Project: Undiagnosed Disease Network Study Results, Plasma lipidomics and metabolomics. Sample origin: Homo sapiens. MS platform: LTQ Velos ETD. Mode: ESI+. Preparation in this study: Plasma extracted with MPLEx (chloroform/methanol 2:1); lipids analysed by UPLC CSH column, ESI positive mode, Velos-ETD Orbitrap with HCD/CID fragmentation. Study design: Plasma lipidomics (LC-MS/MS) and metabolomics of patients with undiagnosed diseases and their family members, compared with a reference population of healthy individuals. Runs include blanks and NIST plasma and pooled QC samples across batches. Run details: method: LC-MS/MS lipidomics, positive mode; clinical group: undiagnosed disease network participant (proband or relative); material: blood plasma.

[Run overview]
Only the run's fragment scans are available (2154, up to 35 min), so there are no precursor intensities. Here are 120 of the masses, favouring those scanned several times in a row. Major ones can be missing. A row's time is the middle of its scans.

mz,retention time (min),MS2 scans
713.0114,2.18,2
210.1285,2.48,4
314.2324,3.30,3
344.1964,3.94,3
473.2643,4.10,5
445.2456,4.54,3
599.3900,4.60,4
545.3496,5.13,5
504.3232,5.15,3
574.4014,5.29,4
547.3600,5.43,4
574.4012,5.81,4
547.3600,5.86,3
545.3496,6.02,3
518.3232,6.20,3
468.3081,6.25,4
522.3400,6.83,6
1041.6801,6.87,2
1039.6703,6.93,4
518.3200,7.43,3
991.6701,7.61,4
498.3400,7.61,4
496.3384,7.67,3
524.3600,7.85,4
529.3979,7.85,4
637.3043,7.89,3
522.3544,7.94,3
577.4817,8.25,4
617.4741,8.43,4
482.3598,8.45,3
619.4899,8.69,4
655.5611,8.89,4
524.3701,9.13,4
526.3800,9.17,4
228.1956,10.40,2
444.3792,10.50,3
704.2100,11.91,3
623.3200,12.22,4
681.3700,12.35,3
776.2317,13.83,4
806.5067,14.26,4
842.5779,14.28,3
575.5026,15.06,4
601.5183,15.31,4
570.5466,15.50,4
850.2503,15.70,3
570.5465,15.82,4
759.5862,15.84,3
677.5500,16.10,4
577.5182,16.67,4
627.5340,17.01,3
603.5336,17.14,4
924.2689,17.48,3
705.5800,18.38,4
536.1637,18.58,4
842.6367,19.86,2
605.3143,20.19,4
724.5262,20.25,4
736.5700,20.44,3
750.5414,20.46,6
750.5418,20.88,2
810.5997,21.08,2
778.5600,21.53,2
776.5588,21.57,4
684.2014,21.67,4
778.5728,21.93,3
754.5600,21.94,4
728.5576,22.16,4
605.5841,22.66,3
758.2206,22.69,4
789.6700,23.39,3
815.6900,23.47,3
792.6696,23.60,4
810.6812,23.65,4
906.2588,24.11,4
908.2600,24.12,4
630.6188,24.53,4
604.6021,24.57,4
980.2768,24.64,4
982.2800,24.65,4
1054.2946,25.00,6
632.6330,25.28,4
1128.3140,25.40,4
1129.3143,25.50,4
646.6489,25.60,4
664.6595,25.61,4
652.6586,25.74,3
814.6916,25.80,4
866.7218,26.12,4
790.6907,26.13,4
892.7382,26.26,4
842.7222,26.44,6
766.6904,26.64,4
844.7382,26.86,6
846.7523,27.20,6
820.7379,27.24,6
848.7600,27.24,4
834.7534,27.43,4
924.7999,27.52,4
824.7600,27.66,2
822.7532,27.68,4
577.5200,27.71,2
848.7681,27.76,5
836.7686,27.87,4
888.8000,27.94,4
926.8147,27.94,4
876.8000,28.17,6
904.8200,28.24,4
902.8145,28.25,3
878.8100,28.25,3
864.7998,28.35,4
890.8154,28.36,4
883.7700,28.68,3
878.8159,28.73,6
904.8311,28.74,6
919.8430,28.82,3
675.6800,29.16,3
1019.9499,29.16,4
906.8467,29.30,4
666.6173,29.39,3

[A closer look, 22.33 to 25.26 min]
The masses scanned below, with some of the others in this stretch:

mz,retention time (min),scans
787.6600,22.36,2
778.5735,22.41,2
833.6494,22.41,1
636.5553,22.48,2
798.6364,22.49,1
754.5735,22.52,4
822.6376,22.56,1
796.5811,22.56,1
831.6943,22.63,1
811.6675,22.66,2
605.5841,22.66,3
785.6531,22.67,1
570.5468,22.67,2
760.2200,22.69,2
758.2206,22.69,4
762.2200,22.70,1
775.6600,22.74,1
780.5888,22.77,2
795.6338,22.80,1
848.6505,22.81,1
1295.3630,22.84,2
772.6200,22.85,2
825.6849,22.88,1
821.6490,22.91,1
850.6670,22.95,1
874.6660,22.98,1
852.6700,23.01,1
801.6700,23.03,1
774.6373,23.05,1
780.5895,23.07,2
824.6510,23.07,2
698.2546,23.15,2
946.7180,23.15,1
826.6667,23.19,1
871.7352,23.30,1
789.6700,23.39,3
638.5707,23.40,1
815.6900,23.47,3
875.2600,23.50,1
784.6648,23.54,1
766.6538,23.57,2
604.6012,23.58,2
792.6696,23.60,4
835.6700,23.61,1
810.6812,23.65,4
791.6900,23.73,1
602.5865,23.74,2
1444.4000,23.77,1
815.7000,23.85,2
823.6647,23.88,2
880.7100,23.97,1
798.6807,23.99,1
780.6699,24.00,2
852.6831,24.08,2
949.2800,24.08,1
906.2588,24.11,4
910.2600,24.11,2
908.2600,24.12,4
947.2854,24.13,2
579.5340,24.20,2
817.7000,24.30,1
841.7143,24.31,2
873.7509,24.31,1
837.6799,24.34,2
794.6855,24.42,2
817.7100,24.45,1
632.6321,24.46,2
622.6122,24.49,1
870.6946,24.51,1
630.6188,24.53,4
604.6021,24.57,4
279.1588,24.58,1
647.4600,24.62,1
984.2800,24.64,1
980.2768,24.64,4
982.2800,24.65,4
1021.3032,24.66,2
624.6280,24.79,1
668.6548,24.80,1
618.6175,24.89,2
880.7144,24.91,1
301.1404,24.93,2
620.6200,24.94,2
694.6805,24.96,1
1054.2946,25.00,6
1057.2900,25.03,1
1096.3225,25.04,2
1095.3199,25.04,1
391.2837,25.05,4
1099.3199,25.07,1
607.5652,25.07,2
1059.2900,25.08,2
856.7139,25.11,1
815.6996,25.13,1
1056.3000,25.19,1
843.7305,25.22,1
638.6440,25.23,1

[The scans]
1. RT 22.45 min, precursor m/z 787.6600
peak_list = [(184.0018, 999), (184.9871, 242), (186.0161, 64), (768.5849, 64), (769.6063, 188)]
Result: Tentative composition C45H90N2O6P+. The selected precursor is its M+2 isotope peak.

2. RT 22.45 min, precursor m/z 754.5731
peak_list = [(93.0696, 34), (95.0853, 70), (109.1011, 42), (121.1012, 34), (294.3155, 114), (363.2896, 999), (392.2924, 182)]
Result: The ion is C43H81NO7P+. Estimated probability 1.00. Class: Glycerophospholipids.
Peak assignments: 392.2924 = C20H43NO4P+; 363.2896 = C23H39O3+; 294.3155 = C20H40N+; 109.1011 = C8H13+; 95.0853 = C7H11+

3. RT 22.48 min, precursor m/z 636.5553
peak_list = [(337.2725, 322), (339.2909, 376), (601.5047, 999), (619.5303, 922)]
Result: Tentative composition C39H74NO5+. A better scan would help confirm this.

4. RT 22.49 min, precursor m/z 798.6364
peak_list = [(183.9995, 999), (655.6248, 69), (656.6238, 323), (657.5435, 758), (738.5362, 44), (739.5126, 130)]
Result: Tentative composition C46H89NO7P+. A better scan would help confirm this.

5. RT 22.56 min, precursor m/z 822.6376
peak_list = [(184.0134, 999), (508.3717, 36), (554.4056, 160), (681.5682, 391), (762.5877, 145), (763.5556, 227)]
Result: Tentative composition C48H89NO7P+. A better scan would help confirm this. Estimated probability 0.83.

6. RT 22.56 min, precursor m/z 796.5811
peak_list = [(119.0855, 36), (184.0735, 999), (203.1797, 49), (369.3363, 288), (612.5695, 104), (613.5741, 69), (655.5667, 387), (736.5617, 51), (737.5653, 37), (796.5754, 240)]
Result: The ion is C45H83NO8P+. Estimated probability 0.99. Class: Glycerophospholipids.
Peak assignments: 736.5617 = C43H79NO6P+ loss of C2H4O2; 655.5667 = C43H75O4+ loss of C2H8NO4P; 369.3363 = C23H45O3+; 203.1797 = C15H23+; 184.0735 = C5H15NO4P+

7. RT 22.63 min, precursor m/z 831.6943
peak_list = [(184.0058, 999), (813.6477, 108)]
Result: Tentative composition C47H96N2O7P+. A better scan would help confirm this.

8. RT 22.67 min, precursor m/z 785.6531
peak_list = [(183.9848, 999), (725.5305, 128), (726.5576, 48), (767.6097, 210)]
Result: Tentative composition C45H90N2O6P+. A better scan would help confirm this. Some main peaks are unassigned, so the spectrum may be mixed.

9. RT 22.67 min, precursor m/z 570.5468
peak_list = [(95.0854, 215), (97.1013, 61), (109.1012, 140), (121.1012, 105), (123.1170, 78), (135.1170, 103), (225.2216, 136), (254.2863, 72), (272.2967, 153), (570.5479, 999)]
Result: By mass alone: 135.1170 C10H15+, 123.1170 C9H15+, 121.1012 C9H13+, 109.1012 C8H13+, 97.1013 C7H13+, 95.0854 C7H11+.

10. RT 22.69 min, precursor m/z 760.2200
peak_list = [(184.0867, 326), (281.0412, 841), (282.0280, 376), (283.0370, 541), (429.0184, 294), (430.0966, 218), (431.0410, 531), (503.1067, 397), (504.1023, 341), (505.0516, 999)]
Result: Reads as siloxane background ion. A better scan would help confirm this. Estimated probability 0.93.

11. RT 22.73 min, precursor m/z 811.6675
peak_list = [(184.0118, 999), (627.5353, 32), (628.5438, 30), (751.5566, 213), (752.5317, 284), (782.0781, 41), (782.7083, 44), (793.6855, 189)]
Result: Tentative composition C47H92N2O6P+. A better scan would help confirm this.

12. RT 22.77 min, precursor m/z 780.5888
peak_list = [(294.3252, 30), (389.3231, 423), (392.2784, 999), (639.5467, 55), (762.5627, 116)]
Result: Tentative composition C45H83NO7P+.
Peak assignments: 639.5467 = C39H76O4P+ loss of C6H7NO3; 392.2784 = C23H38NO4+

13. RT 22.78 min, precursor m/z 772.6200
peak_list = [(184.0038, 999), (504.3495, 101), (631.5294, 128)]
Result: Tentative composition C44H87NO7P+.

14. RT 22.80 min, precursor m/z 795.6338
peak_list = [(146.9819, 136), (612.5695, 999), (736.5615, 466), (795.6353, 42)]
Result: Ion C44H89N2NaO6P+, likely [M+Na]+ of C44H89N2O6P; structure open. Estimated probability 0.94. Class: Sphingolipids.
Peak assignments: 795.6353 = C44H89N2NaO6P+ (precursor); 736.5615 = C41H80NNaO6P+ loss of C3H9N; 146.9819 = C2H5NaO4P+

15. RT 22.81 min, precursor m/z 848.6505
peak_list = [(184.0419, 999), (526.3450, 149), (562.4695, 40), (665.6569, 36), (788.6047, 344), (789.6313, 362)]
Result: Tentative composition C50H91NO7P+. A better scan would help confirm this.

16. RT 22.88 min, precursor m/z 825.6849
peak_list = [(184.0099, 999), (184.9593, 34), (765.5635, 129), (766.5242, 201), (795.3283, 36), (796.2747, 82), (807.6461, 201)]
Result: Tentative composition C48H94N2O6P+. A better scan would help confirm this.

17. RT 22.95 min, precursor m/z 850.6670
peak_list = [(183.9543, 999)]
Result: The ion is C50H93NO7P+. A better scan would help confirm this.

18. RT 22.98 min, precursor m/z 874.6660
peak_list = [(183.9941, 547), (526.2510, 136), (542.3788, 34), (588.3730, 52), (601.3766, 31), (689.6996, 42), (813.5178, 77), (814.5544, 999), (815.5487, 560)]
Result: Tentative composition C52H93NO7P+. A better scan would help confirm this. Some main peaks are unassigned, so the spectrum may be mixed.

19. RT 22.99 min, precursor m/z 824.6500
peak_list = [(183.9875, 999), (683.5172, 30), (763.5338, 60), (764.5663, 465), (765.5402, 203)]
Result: Tentative composition C48H91NO7P+. A better scan would help confirm this.

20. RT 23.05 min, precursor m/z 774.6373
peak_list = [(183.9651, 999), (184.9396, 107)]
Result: Probably PC O-36:1, C44H88NO7P, as [M+H]+. A better scan would help confirm this. Estimated probability 0.75.
Peak assignments: 183.9651 = C2H3NO7P+

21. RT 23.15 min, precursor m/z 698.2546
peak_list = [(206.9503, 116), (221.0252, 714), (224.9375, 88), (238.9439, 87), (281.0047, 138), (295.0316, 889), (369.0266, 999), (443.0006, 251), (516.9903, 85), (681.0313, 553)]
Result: Reads as siloxane background ion. A better scan would help confirm this. Estimated probability 0.93.

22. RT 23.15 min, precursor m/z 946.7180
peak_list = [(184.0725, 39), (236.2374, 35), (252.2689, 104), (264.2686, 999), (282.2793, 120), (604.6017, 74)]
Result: Ion C52H100NO13+, likely [M+H]+ of C52H99NO13; structure open. Estimated probability 0.96.
Peak assignments: 604.6017 = C40H78NO2+; 282.2793 = C18H36NO+; 264.2686 = C18H34N+; 252.2689 = C17H34N+

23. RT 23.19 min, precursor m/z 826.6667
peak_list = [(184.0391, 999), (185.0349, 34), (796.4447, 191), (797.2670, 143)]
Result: Probably PC O-40:3, C48H92NO7P, as [M+H]+. A better scan would help confirm this. Estimated probability 0.75.
Peak assignments: 184.0391 = C11H6NO2+

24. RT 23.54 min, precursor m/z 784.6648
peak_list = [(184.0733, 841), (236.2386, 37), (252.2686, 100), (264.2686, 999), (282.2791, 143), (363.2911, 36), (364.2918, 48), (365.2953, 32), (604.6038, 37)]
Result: [M+H]+ of HexCer 18:1;O2/22:0, C46H89NO8 (rule-based lipid annotation).
Peak assignments: 282.2791 = C18H36NO+; 264.2686 = C18H34N+; 252.2686 = C17H34N+

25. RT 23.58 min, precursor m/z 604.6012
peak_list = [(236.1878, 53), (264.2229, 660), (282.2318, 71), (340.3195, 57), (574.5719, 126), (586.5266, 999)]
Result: The ion is C40H78NO2+. A better scan would help confirm this. Some main peaks are unassigned, so the spectrum may be mixed.

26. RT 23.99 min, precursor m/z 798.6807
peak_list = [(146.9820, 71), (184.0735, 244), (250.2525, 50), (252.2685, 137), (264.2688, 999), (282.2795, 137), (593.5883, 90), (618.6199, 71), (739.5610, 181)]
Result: Lipid: HexCer 18:1;O2/23:0 (C47H91NO8, [M+H]+).
Peak assignments: 618.6199 = C41H80NO2+ loss of C6H12O6; 593.5883 = C39H77O3+; 282.2795 = C18H36NO+; 264.2688 = C18H34N+; 252.2685 = C17H34N+; 250.2525 = C17H32N+

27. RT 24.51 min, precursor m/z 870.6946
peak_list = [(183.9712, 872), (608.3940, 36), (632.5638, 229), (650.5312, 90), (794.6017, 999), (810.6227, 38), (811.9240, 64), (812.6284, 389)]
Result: Tentative composition C50H97NO8P+. A better scan would help confirm this. Some main peaks are unassigned, so the spectrum may be mixed.

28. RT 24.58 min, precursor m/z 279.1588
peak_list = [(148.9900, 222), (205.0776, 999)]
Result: The ion is C16H23O4+. A better scan would help confirm this. Some main peaks are unassigned, so the spectrum may be mixed.

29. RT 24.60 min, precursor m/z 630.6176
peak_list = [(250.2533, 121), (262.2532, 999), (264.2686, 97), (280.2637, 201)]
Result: The ion is C42H80NO2+. Estimated probability 1.00. Class: Fatty Acyls.
Peak assignments: 280.2637 = C18H34NO+; 264.2686 = C18H34N+; 262.2532 = C18H32N+; 250.2533 = C17H32N+

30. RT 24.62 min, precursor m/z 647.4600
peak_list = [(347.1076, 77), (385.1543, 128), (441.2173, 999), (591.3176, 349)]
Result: Tentative composition C42H64O3P+. A better scan would help confirm this. Some main peaks are unassigned, so the spectrum may be mixed.

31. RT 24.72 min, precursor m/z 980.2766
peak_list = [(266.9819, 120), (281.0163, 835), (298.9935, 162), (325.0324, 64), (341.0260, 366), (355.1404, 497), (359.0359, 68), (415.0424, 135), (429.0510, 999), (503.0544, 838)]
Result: Reads as siloxane background ion. A better scan would help confirm this. Estimated probability 0.93.

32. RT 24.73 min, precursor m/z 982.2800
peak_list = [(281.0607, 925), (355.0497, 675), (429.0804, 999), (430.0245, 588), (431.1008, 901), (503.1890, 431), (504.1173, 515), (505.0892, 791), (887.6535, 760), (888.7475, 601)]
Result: Tentative composition C43H52NO25+. Estimated probability 0.56.
Peak assignments: 503.1890 = C36H25NO2+•; 431.1008 = C24H17NO7+•; 430.0245 = C15H12NO14+; 429.0804 = C21H17O10+; 355.0497 = C11H15O13+

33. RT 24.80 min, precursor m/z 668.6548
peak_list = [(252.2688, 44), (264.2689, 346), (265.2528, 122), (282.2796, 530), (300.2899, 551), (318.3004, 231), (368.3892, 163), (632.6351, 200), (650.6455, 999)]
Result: Probably Cer 42:0;O3, C42H85NO4, as [M+H]+. Estimated probability 0.74.
Peak assignments: 650.6455 = C42H84NO3+ loss of H2O; 632.6351 = C42H82NO2+ loss of 2 H2O; 368.3892 = C24H50NO+; 318.3004 = C18H40NO3+; 300.2899 = C18H38NO2+; 282.2796 = C18H36NO+; 265.2528 = C18H33O+; 264.2689 = C18H34N+; 252.2688 = C17H34N+

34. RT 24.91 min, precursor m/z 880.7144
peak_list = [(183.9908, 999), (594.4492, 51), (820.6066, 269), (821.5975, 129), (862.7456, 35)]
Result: Tentative composition C52H99NO7P+. A better scan would help confirm this.

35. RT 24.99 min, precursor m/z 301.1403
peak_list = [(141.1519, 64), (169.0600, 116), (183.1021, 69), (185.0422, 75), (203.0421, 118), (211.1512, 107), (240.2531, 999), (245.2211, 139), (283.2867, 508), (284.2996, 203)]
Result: The ion is C16H22NaO4+. This ion alone may not settle the call. Some main peaks are unassigned, so the spectrum may be mixed.

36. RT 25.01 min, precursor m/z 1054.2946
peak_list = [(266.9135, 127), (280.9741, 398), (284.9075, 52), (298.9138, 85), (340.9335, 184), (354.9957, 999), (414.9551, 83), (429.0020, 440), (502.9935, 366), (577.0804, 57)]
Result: Reads as siloxane background ion. A better scan would help confirm this. Estimated probability 0.93.

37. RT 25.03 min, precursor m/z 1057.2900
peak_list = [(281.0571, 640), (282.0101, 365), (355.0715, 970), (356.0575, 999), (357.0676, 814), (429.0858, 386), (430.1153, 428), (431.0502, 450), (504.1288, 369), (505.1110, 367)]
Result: Reads as siloxane background ion. A better scan would help confirm this. Estimated probability 0.93.

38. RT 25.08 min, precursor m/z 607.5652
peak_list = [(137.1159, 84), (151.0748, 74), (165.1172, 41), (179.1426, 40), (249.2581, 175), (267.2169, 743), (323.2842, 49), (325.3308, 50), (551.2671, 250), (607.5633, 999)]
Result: Tentative composition C39H75O4+. A better scan would help confirm this.

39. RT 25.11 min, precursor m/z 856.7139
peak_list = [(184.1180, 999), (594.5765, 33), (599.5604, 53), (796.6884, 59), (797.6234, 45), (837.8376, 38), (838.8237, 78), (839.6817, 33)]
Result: Tentative composition C50H99NO7P+. A better scan would help confirm this. Some main peaks are unassigned, so the spectrum may be mixed.

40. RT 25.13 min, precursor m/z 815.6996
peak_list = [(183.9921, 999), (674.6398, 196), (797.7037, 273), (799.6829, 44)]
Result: A weak lead: SM 42:1;O2, C47H95N2O6P, [M+H]+. Estimated probability 0.58.
Peak assignments: 183.9921 = C7H5O4P+•

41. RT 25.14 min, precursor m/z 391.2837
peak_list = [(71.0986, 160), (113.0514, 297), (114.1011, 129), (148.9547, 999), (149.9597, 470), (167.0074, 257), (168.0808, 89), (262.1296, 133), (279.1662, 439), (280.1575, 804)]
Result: Tentative composition C24H39O4+. A better scan would help confirm this. Some main peaks are unassigned, so the spectrum may be mixed.

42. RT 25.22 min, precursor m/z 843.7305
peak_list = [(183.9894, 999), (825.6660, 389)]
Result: Tentative composition C49H100N2O6P+. A better scan would help confirm this.

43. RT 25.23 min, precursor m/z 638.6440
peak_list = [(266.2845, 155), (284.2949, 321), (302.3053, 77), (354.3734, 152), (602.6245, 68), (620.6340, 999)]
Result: Probably Cer 41:0;O2, C41H83NO3, as [M+H]+. Estimated probability 0.82.
Peak assignments: 620.6340 = C41H82NO2+ loss of H2O; 602.6245 = C41H80NO+ loss of 2 H2O; 354.3734 = C23H48NO+; 302.3053 = C18H40NO2+; 284.2949 = C18H38NO+; 266.2845 = C18H36N+

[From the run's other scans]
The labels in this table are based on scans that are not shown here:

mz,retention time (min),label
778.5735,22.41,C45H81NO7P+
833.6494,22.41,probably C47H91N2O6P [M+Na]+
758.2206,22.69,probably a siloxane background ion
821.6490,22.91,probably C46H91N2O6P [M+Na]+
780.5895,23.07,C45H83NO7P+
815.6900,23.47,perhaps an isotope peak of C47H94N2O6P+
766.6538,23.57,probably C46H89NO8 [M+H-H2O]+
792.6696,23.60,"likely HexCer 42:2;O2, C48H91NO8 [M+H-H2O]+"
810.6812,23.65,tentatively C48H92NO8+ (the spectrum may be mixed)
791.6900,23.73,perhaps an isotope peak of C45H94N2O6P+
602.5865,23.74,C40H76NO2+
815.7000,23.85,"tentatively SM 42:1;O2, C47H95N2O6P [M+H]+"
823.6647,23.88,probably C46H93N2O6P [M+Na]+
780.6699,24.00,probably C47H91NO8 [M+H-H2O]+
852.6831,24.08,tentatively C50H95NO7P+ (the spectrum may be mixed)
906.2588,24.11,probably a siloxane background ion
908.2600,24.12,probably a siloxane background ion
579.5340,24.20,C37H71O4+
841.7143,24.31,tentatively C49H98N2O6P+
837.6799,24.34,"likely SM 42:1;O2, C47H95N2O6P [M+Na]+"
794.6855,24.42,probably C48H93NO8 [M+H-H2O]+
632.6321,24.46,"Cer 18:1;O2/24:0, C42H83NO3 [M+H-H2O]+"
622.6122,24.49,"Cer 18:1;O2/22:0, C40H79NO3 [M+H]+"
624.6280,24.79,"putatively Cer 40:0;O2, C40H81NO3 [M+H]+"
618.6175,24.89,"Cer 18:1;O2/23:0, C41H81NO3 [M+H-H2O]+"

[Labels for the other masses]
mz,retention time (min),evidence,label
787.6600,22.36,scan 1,perhaps an isotope peak of C45H90N2O6P+
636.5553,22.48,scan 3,tentatively C39H74NO5+
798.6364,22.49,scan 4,tentatively C46H89NO7P+
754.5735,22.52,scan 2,C43H81NO7P+
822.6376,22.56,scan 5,tentatively C48H89NO7P+
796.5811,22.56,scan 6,C45H83NO8P+
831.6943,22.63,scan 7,tentatively C47H96N2O7P+
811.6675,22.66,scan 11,tentatively C47H92N2O6P+
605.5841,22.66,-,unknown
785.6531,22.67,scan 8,tentatively C45H90N2O6P+ (the spectrum may be mixed)
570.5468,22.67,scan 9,unknown
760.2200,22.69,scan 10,probably a siloxane background ion
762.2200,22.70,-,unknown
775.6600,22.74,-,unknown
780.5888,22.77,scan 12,tentatively C45H83NO7P+
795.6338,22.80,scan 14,probably C44H89N2O6P [M+Na]+
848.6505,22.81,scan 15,tentatively C50H91NO7P+
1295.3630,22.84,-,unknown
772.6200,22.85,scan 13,tentatively C44H87NO7P+
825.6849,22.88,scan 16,tentatively C48H94N2O6P+
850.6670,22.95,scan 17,probably C50H93NO7P+
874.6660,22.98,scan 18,tentatively C52H93NO7P+ (the spectrum may be mixed)
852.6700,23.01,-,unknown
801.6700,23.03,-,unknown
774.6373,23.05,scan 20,"likely PC O-36:1, C44H88NO7P [M+H]+"
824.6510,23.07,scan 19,tentatively C48H91NO7P+
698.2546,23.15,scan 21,probably a siloxane background ion
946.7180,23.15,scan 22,probably C52H99NO13 [M+H]+
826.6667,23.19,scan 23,"likely PC O-40:3, C48H92NO7P [M+H]+"
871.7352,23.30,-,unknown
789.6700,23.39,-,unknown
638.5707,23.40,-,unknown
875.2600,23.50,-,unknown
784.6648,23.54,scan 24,"HexCer 18:1;O2/22:0, C46H89NO8 [M+H]+"
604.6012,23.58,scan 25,probably C40H78NO2+ (the spectrum may be mixed)
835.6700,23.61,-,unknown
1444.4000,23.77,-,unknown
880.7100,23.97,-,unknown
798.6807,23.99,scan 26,"HexCer 18:1;O2/23:0, C47H91NO8 [M+H]+"
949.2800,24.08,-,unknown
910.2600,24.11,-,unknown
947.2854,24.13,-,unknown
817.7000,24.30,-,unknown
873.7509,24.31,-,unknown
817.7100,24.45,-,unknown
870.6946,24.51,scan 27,tentatively C50H97NO8P+ (the spectrum may be mixed)
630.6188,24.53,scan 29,C42H80NO2+
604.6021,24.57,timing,probably [M+H-H2O]+ of the molecule that gives 622.6122 (Cer 18:1;O2/22:0)
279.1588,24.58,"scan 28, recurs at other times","probably C16H23O4+ (the spectrum may be mixed) (perhaps background, or a peak's tail)"
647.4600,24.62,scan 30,tentatively C42H64O3P+ (the spectrum may be mixed)
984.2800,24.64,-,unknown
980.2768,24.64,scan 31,probably a siloxane background ion
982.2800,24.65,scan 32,tentatively C43H52NO25+
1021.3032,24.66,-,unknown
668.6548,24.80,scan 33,"likely Cer 42:0;O3, C42H85NO4 [M+H]+"
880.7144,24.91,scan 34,tentatively C52H99NO7P+
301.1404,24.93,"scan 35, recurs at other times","probably C16H22NaO4+ (the spectrum may be mixed) (perhaps background, or a peak's tail)"
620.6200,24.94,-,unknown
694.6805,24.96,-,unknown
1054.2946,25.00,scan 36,probably a siloxane background ion
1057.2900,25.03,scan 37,probably a siloxane background ion
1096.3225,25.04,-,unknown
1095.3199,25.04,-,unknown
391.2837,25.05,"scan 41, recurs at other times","tentatively C24H39O4+ (the spectrum may be mixed) (perhaps background, or a peak's tail)"
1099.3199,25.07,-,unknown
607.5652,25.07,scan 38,tentatively C39H75O4+
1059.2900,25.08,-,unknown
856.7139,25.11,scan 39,tentatively C50H99NO7P+ (the spectrum may be mixed)
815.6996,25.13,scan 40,"tentatively SM 42:1;O2, C47H95N2O6P [M+H]+"
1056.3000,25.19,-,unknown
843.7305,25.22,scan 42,tentatively C49H100N2O6P+
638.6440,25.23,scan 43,"likely Cer 41:0;O2, C41H83NO3 [M+H]+"

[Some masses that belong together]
- At 24.49 min, 2 masses probably come from one molecule, Cer 18:1;O2/22:0 (C40H79NO3): 622.6122 [M+H]+ and 604.6021 [M+H-H2O]+.